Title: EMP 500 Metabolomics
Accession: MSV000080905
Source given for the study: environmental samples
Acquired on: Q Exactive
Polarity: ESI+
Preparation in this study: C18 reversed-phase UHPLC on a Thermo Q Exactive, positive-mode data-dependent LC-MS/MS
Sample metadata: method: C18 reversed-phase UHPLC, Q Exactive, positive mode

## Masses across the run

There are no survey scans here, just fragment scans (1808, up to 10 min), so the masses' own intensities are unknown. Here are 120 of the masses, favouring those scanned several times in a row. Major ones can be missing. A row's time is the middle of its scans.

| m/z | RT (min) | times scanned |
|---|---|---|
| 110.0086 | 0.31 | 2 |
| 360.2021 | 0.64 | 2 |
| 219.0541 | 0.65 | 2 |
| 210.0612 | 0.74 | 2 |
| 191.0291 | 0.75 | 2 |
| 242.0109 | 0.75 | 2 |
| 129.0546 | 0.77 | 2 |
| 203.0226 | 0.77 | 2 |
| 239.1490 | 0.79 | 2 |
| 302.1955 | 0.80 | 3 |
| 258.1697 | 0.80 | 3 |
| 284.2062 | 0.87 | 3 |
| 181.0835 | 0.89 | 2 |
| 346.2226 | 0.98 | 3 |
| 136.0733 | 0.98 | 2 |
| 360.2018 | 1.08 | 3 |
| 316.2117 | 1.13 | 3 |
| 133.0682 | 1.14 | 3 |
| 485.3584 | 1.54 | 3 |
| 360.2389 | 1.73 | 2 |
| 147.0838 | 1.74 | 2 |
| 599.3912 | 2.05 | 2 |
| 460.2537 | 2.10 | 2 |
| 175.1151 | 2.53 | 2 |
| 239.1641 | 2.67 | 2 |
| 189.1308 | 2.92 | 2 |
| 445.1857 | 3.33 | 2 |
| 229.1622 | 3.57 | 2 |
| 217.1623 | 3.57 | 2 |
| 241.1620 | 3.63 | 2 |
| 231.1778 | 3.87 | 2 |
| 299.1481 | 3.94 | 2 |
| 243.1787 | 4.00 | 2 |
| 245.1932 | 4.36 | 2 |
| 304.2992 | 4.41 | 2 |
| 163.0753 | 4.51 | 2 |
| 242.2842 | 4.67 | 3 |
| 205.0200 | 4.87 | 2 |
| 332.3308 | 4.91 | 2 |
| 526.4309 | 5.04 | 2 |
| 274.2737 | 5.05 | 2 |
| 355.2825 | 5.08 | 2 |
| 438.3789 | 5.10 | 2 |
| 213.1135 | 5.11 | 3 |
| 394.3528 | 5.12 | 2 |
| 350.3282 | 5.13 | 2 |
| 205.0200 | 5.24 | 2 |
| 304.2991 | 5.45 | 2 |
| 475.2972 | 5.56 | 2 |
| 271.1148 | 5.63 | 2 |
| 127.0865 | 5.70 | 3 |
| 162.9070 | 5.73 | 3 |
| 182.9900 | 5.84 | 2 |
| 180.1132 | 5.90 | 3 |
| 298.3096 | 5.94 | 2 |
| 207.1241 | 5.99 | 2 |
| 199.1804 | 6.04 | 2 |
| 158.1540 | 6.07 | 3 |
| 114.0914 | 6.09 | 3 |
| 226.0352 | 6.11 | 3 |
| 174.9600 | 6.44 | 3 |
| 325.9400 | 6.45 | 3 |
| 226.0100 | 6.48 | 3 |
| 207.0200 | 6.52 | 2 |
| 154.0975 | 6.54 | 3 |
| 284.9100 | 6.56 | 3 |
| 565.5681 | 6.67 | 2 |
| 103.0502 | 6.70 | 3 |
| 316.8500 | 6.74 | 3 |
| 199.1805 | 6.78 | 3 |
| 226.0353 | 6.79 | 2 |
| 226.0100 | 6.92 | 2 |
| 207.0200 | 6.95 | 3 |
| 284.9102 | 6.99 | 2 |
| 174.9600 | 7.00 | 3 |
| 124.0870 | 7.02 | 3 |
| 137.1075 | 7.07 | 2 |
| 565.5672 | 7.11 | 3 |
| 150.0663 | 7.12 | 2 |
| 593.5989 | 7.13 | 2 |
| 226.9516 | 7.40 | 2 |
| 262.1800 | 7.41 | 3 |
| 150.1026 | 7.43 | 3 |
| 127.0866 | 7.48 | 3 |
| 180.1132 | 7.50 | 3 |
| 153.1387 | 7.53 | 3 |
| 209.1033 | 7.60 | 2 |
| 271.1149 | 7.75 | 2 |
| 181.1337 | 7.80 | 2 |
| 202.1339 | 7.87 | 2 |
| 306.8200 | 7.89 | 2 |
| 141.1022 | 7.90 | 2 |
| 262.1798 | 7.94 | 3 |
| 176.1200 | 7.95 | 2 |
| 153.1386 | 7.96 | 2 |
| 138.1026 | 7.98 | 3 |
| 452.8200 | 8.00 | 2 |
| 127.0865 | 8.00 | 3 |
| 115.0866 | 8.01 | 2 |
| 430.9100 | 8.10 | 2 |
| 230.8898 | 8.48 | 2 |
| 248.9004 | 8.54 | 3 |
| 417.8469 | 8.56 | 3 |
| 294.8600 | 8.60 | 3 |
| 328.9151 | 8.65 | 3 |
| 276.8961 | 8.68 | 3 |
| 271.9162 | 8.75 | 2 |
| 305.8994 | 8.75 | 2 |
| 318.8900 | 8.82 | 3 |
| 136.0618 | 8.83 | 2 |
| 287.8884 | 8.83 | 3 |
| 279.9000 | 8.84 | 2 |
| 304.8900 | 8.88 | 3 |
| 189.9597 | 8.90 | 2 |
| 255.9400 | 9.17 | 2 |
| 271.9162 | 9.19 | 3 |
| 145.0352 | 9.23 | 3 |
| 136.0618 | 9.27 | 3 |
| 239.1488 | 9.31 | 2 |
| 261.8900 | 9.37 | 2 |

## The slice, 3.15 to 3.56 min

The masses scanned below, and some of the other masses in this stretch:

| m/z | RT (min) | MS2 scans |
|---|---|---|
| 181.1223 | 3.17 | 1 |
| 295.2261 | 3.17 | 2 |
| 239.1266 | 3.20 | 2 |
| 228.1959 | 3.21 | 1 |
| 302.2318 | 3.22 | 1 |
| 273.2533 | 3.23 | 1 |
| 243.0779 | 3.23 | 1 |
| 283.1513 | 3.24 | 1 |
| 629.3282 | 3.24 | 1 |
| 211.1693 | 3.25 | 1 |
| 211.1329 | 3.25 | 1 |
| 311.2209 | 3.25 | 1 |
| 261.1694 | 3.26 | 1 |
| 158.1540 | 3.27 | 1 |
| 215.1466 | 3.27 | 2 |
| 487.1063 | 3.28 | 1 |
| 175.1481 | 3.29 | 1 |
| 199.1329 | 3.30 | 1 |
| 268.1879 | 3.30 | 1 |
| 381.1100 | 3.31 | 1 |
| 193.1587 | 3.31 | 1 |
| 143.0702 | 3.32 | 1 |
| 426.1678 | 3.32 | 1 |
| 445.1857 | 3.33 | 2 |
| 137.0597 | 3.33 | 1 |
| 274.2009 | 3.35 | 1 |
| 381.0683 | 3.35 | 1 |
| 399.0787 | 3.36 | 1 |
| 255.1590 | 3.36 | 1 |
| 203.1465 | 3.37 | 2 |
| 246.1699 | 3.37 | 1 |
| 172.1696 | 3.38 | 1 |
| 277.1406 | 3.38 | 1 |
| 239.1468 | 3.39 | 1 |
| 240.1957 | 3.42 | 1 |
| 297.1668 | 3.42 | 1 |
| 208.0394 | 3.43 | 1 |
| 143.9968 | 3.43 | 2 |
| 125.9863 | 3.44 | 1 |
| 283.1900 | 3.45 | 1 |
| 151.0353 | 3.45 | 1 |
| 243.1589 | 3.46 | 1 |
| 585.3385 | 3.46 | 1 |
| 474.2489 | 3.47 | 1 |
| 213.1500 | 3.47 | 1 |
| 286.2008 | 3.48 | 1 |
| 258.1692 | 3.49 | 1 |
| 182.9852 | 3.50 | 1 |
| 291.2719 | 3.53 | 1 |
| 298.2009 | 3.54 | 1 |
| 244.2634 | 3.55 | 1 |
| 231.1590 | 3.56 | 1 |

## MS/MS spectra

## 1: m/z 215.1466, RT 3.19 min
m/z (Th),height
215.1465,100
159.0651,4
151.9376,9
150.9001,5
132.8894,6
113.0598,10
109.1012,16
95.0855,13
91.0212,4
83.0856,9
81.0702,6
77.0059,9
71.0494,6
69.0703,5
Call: Tentative composition C12H23OS+.
Peak assignments:
215.1465 = precursor
109.1012 = C8H13+
95.0855 = C7H11+
91.0212 = C3H7OS+
83.0856 = C6H11+
81.0702 = C6H9+
77.0059 = C2H5OS+
71.0494 = C4H7O+
69.0703 = C5H9+

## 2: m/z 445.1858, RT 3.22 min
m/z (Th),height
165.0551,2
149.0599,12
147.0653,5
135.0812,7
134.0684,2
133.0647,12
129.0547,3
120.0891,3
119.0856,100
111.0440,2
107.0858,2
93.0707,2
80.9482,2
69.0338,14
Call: Composition C24H29O8+; not identified further.
Peak assignments:
149.0599 = C9H9O2+
147.0653 = C6H11O4+
135.0812 = C9H11O+
133.0647 = C9H9O+
119.0856 = C9H11+
69.0338 = C4H5O+

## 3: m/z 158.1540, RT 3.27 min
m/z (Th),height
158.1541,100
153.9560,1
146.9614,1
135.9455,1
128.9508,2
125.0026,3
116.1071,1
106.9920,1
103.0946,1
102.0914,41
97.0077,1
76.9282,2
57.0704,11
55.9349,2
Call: Composition C9H20NO+; not identified further. A better scan would help confirm this.
Peak assignments:
158.1541 = precursor
102.0914 = C5H12NO+ (loss of C4H8)
57.0704 = C4H9+

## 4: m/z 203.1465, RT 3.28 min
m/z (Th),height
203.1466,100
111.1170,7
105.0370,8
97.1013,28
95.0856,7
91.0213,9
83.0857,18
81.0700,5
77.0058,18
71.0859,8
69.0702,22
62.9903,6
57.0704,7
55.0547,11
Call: Likely formula C11H22OS ([M+H]+, ion C11H23OS+).
Peak assignments:
203.1466 = precursor
111.1170 = C8H15+ (loss of C3H8OS)
105.0370 = C4H9OS+ (loss of C7H14)
97.1013 = C7H13+
95.0856 = C7H11+
91.0213 = C3H7OS+
83.0857 = C6H11+
81.0700 = C6H9+
77.0058 = C2H5OS+
71.0859 = C5H11+
69.0702 = C5H9+
62.9903 = CH3OS+
57.0704 = C4H9+
55.0547 = C4H7+

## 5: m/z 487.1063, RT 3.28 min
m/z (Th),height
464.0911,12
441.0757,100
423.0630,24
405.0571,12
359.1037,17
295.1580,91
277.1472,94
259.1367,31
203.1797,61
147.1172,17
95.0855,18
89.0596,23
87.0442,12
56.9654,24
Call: Small ions: 147.1172 C11H15+, 95.0855 C7H11+, 89.0596 C4H9O2+, 87.0442 C4H7O2+. No confident formula. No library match.

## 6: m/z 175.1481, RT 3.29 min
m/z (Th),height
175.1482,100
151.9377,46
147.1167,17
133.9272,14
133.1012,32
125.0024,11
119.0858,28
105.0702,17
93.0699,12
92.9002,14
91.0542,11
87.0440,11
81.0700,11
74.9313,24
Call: Tentative composition C13H19+.
Peak assignments:
175.1482 = precursor
147.1167 = C11H15+ (loss of C2H4)
133.1012 = C10H13+ (loss of C3H6)
119.0858 = C9H11+ (loss of C4H8)
105.0702 = C8H9+ (loss of C5H10)
93.0699 = C7H9+ (loss of C6H10)
91.0542 = C7H7+ (loss of C6H12)
81.0700 = C6H9+ (loss of C7H10)

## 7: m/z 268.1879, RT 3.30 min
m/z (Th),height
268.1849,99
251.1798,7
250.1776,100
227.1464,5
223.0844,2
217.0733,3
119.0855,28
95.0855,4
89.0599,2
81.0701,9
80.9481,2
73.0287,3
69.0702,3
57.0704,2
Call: Precursor loses H2O to 250.1776. Formula candidates: C10H26N3O5+ 0.26. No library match.

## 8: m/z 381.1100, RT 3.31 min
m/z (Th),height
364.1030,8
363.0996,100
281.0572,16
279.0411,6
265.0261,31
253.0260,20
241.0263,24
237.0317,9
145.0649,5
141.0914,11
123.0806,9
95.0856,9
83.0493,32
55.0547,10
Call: Tentative composition C19H22ClO6+.
Peak assignments:
363.0996 = C19H20ClO5+ (loss of H2O)
281.0572 = C14H14ClO4+
279.0411 = C14H12ClO4+
265.0261 = C13H10ClO4+
253.0260 = C12H10ClO4+
241.0263 = C11H10ClO4+
237.0317 = C12H10ClO3+
145.0649 = C10H9O+
141.0914 = C8H13O2+
123.0806 = C8H11O+
95.0856 = C7H11+
83.0493 = C5H7O+
55.0547 = C4H7+

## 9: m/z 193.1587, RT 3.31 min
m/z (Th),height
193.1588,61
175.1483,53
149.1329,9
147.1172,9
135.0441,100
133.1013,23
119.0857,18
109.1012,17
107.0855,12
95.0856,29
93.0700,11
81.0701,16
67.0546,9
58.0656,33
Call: Likely formula C13H20O ([M+H]+, ion C13H21O+).
Peak assignments:
193.1588 = precursor
175.1483 = C13H19+ (loss of H2O)
149.1329 = C11H17+ (loss of C2H4O)
147.1172 = C11H15+ (loss of C2H6O)
133.1013 = C10H13+ (loss of C3H8O)
119.0857 = C9H11+ (loss of C4H10O)
109.1012 = C8H13+ (loss of C5H8O)
107.0855 = C8H11+ (loss of C5H10O)
95.0856 = C7H11+ (loss of C6H10O)
93.0700 = C7H9+
81.0701 = C6H9+
67.0546 = C5H7+

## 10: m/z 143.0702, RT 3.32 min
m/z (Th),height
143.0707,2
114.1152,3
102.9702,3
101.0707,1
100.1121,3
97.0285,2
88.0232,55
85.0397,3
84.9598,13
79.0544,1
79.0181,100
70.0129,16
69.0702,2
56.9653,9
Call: Composition C7H11O3+; not identified further. Possibly formed in the source.
Peak assignments:
143.0707 = precursor
79.0181 = C5H3O+

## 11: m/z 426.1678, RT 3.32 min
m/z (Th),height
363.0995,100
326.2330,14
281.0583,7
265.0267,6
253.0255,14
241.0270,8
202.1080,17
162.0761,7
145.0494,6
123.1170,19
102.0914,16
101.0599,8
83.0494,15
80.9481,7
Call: Small ions: 123.1170 C9H15+, 102.0914 C5H12NO+, 101.0599 C5H9O2+, 83.0494 C5H7O+. Formula candidates: C20H29NO7P+ 0.19. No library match.

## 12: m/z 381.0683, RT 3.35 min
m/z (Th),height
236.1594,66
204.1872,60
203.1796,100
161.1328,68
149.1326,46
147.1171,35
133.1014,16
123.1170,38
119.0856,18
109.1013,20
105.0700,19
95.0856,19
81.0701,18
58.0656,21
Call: Small ions: 161.1328 C12H17+, 149.1326 C11H17+, 147.1171 C11H15+, 133.1014 C10H13+, 123.1170 C9H15+, 119.0856 C9H11+, 109.1013 C8H13+, 105.0700 C8H9+, 95.0856 C7H11+, 81.0701 C6H9+, 58.0656 C3H8N+. No confident formula. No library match.

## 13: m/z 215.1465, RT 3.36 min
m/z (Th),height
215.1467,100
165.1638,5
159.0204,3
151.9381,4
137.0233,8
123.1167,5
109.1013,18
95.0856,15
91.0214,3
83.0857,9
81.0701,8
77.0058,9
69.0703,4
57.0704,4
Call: Tentative composition C12H23OS+.
Peak assignments:
215.1467 = precursor
165.1638 = C12H21+ (loss of H2OS)
123.1167 = C9H15+ (loss of C3H8OS)
109.1013 = C8H13+
95.0856 = C7H11+
91.0214 = C3H7OS+
83.0857 = C6H11+
81.0701 = C6H9+
77.0058 = C2H5OS+
69.0703 = C5H9+
57.0704 = C4H9+

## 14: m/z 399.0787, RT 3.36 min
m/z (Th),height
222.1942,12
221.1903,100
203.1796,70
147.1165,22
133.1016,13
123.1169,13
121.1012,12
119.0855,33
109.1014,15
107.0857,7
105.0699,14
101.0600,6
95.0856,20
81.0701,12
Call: Small ions: 147.1165 C11H15+, 133.1016 C10H13+, 123.1169 C9H15+, 121.1012 C9H13+, 119.0855 C9H11+, 109.1014 C8H13+, 107.0857 C8H11+, 105.0699 C8H9+, 101.0600 C5H9O2+, 95.0856 C7H11+, 81.0701 C6H9+. No confident formula. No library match.

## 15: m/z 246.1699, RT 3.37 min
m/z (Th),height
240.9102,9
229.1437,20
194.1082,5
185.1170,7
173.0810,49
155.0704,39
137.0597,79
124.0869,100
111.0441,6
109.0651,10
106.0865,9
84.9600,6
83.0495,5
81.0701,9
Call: Likely formula C12H20O4 ([M+NH4]+, ion C12H24NO4+).

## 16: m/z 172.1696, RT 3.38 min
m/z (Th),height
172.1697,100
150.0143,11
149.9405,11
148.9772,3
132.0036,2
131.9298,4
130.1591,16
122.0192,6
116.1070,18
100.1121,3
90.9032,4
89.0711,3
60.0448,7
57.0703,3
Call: Likely formula C10H21NO ([M+H]+, ion C10H22NO+). Likely class: Carboxylic acids and derivatives.
Candidates for C10H21NO [M+H]+, with the chance of each:
N,N-Dibutylacetamide, CCCCN(CCCC)C(C)=O: 31%
none of these: 69%
Peak assignments:
172.1697 = precursor
130.1591 = C8H20N+ (loss of C2H2O)
116.1070 = C6H14NO+ (loss of C4H8)
100.1121 = C6H14N+ (loss of C4H8O)
60.0448 = C2H6NO+
57.0703 = C4H9+

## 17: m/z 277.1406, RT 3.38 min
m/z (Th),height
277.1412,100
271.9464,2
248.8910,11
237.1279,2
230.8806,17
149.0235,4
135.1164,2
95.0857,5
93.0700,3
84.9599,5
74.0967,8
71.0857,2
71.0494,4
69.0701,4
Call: Tentative composition C14H22NaO4+. A better scan would help confirm this.

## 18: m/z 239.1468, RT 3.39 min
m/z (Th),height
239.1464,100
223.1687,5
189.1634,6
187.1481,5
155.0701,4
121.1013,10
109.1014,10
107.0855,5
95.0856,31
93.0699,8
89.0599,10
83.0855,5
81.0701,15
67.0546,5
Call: Likely formula C14H22OS ([M+H]+, ion C14H23OS+). A better scan would help confirm this.
Peak assignments:
239.1464 = precursor
189.1634 = C14H21+ (loss of H2OS)
187.1481 = C14H19+
121.1013 = C9H13+
109.1014 = C8H13+
107.0855 = C8H11+
95.0856 = C7H11+
93.0699 = C7H9+
83.0855 = C6H11+
81.0701 = C6H9+
67.0546 = C5H7+

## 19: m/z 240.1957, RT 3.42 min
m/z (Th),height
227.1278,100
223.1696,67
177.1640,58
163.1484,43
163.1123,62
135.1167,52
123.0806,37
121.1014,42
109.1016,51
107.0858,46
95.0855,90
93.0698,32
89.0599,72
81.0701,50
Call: Likely formula C14H22O2 ([M+NH4]+, ion C14H26NO2+).
Peak assignments:
223.1696 = C14H23O2+ (loss of NH3)
177.1640 = C13H21+ (loss of CH5NO2)
163.1484 = C12H19+ (loss of C2H7NO2)
163.1123 = C11H15O+
135.1167 = C10H15+
123.0806 = C8H11O+
121.1014 = C9H13+
109.1016 = C8H13+
107.0858 = C8H11+
95.0855 = C7H11+
93.0698 = C7H9+
81.0701 = C6H9+

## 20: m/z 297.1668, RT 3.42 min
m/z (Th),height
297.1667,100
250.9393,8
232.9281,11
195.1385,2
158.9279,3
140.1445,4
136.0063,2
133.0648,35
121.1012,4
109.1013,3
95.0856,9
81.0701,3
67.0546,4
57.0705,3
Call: Tentative composition C14H26NaO5+. A better scan would help confirm this.
Peak assignments:
297.1667 = precursor
195.1385 = C12H19O2+
133.0648 = C9H9O+
121.1012 = C9H13+
109.1013 = C8H13+
95.0856 = C7H11+
81.0701 = C6H9+
67.0546 = C5H7+
57.0705 = C4H9+

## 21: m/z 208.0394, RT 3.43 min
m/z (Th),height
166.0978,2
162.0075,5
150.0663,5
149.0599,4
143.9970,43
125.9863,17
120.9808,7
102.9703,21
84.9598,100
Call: Probably not a sample metabolite as such: calcium adduct ion, CaC7H10N3O2+.

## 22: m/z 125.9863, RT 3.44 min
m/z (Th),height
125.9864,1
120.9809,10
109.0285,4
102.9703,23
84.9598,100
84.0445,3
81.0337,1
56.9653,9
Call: Probably not a sample metabolite as such: calcium adduct ion, CaC3H4NO2+.

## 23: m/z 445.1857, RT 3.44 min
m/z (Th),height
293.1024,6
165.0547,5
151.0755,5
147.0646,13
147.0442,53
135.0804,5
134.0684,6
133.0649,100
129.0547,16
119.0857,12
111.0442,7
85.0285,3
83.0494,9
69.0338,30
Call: Formula candidates: C24H29O8+ 0.86. Under C24H29O8+: fragments: 293.1024 C15H17O6+, 165.0547 C9H9O3+, 151.0755 C9H11O2+, 147.0646 C6H11O4+, 147.0442 C9H7O2+, 135.0804 C9H11O+, 133.0649 C9H9O+, 129.0547 C6H9O3+, 119.0857 C9H11+, 111.0442 C6H7O2+, 83.0494 C5H7O+, 69.0338 C4H5O+. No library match.

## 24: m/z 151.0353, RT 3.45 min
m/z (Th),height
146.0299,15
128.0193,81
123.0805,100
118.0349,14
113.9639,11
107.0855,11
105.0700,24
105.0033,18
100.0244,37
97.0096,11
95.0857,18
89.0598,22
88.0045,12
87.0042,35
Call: Probably not a sample metabolite as such: magnesium adduct ion, MgC5H7N2O2+. A better scan would help confirm this.

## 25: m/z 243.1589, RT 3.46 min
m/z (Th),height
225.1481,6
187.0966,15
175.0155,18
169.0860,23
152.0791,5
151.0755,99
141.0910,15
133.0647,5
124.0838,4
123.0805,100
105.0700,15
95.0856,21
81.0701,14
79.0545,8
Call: Likely formula C13H22O4 ([M+H]+, ion C13H23O4+).
Peak assignments:
225.1481 = C13H21O3+ (loss of H2O)
187.0966 = C9H15O4+ (loss of C4H8)
169.0860 = C9H13O3+ (loss of C4H10O)
141.0910 = C8H13O2+
133.0647 = C9H9O+
123.0805 = C8H11O+
105.0700 = C8H9+
95.0856 = C7H11+
81.0701 = C6H9+
79.0545 = C6H7+

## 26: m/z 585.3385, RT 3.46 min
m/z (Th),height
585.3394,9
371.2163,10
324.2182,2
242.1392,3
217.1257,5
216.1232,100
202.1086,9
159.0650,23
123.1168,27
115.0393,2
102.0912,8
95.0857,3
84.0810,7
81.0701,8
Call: Tentative composition C29H49N2O10+.
Peak assignments:
585.3394 = precursor
371.2163 = C18H31N2O6+
216.1232 = C10H18NO4+
159.0650 = C7H11O4+
123.1168 = C9H15+
102.0912 = C5H12NO+
84.0810 = C5H10N+
81.0701 = C6H9+

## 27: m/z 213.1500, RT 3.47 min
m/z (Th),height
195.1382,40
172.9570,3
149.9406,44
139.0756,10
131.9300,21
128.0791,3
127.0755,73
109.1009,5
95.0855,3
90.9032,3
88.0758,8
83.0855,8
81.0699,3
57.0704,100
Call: Likely formula C12H20O3 ([M+H]+, ion C12H21O3+).
Peak assignments:
195.1382 = C12H19O2+ (loss of H2O)
139.0756 = C8H11O2+ (loss of C4H10O)
127.0755 = C7H11O2+ (loss of C5H10O)
109.1009 = C8H13+
83.0855 = C6H11+
57.0704 = C4H9+

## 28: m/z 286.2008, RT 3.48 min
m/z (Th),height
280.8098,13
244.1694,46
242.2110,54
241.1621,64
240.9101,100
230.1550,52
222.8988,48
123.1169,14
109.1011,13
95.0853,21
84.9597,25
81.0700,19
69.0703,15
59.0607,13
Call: Tentative composition C15H28NO4+.

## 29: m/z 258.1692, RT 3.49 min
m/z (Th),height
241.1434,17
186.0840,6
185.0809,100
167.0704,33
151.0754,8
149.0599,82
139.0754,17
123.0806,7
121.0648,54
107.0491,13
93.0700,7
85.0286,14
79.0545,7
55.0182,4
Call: Likely formula C13H20O4 ([M+NH4]+, ion C13H24NO4+).
Peak assignments:
241.1434 = C13H21O4+ (loss of NH3)
185.0809 = C9H13O4+ (loss of C4H11N)
139.0754 = C8H11O2+
123.0806 = C8H11O+
121.0648 = C8H9O+
107.0491 = C7H7O+
93.0700 = C7H9+
85.0286 = C4H5O2+
79.0545 = C6H7+
55.0182 = C3H3O+

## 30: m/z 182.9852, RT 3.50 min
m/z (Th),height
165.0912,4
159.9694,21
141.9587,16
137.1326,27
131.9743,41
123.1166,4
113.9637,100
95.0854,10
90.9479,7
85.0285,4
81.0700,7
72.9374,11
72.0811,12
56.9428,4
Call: Reads as inorganic or metal-containing ion.

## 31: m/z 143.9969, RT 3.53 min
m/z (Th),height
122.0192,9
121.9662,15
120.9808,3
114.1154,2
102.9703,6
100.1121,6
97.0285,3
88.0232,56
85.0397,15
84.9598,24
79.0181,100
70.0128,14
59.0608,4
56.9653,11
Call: Small ions: 79.0181 C5H3O+. No confident formula. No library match.

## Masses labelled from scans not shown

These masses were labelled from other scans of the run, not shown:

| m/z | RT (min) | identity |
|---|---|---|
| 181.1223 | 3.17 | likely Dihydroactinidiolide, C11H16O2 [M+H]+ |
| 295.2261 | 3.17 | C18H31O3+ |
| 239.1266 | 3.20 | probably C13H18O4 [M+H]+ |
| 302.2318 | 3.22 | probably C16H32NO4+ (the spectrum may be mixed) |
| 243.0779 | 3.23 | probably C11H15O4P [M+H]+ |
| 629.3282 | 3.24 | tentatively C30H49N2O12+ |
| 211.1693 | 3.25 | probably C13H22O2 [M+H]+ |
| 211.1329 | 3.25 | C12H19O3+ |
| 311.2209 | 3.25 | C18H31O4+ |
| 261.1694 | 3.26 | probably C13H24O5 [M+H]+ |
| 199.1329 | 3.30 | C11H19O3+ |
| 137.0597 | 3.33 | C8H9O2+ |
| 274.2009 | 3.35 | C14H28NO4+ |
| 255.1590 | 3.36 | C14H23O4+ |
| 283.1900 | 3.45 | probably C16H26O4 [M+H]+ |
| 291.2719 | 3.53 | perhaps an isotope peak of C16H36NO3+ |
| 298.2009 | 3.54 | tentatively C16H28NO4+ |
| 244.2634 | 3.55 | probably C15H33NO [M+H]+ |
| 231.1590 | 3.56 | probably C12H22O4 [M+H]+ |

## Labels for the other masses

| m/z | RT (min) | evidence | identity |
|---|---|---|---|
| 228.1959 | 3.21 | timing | probably [M+NH4]+ of the molecule that gives 211.1693 (C13H22O2) |
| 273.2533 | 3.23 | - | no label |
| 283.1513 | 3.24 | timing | probably [M+Na]+ of the molecule that gives 261.1694 (C13H24O5) |
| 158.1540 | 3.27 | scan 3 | probably C9H20NO+ |
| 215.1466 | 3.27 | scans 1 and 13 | tentatively C12H23OS+ |
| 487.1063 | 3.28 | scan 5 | no label |
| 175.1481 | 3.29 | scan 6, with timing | probably [M+H-2H2O]+ of the molecule that gives 211.1693 (C13H22O2) |
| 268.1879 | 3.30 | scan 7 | no label |
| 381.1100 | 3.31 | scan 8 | tentatively C19H22ClO6+ |
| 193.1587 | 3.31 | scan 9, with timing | probably [M+H-H2O]+ of the molecule that gives 211.1693 (C13H22O2) |
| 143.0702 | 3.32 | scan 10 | probably C7H11O3+ |
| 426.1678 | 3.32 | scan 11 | no label |
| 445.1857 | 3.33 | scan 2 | C24H29O8+ |
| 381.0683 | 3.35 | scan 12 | no label |
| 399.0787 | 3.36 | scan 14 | no label |
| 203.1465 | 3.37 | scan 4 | probably C11H22OS [M+H]+ |
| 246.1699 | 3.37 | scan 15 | probably C12H20O4 [M+NH4]+ |
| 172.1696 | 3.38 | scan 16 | probably C10H21NO [M+H]+ |
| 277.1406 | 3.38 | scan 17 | tentatively C14H22NaO4+ |
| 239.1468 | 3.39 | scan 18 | probably C14H22OS [M+H]+ |
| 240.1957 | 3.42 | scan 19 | probably C14H22O2 [M+NH4]+ |
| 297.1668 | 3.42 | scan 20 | tentatively C14H26NaO5+ |
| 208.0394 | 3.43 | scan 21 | probably a calcium adduct ion |
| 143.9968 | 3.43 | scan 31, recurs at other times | no label (perhaps background, or a peak's tail) |
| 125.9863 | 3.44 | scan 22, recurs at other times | probably a calcium adduct ion (perhaps background, or a peak's tail) |
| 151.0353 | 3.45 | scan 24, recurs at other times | probably a magnesium adduct ion (perhaps background, or a peak's tail) |
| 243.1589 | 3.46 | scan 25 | probably C13H22O4 [M+H]+ |
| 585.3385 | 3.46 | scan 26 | tentatively C29H49N2O10+ |
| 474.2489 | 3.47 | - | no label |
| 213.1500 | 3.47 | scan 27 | probably C12H20O3 [M+H]+ |
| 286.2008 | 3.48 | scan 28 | tentatively C15H28NO4+ |
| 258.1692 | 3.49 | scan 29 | probably C13H20O4 [M+NH4]+ |
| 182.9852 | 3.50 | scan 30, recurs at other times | probably an inorganic or metal-containing ion (perhaps background, or a peak's tail) |

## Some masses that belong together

- At 3.25 min, 4 masses probably come from one molecule, C13H22O2: 211.1693 [M+H]+, 228.1959 [M+NH4]+, 193.1587 [M+H-H2O]+ and 175.1481 [M+H-2H2O]+.
- At 3.26 min, 2 masses probably come from one molecule, C13H24O5: 261.1694 [M+H]+ and 283.1513 [M+Na]+.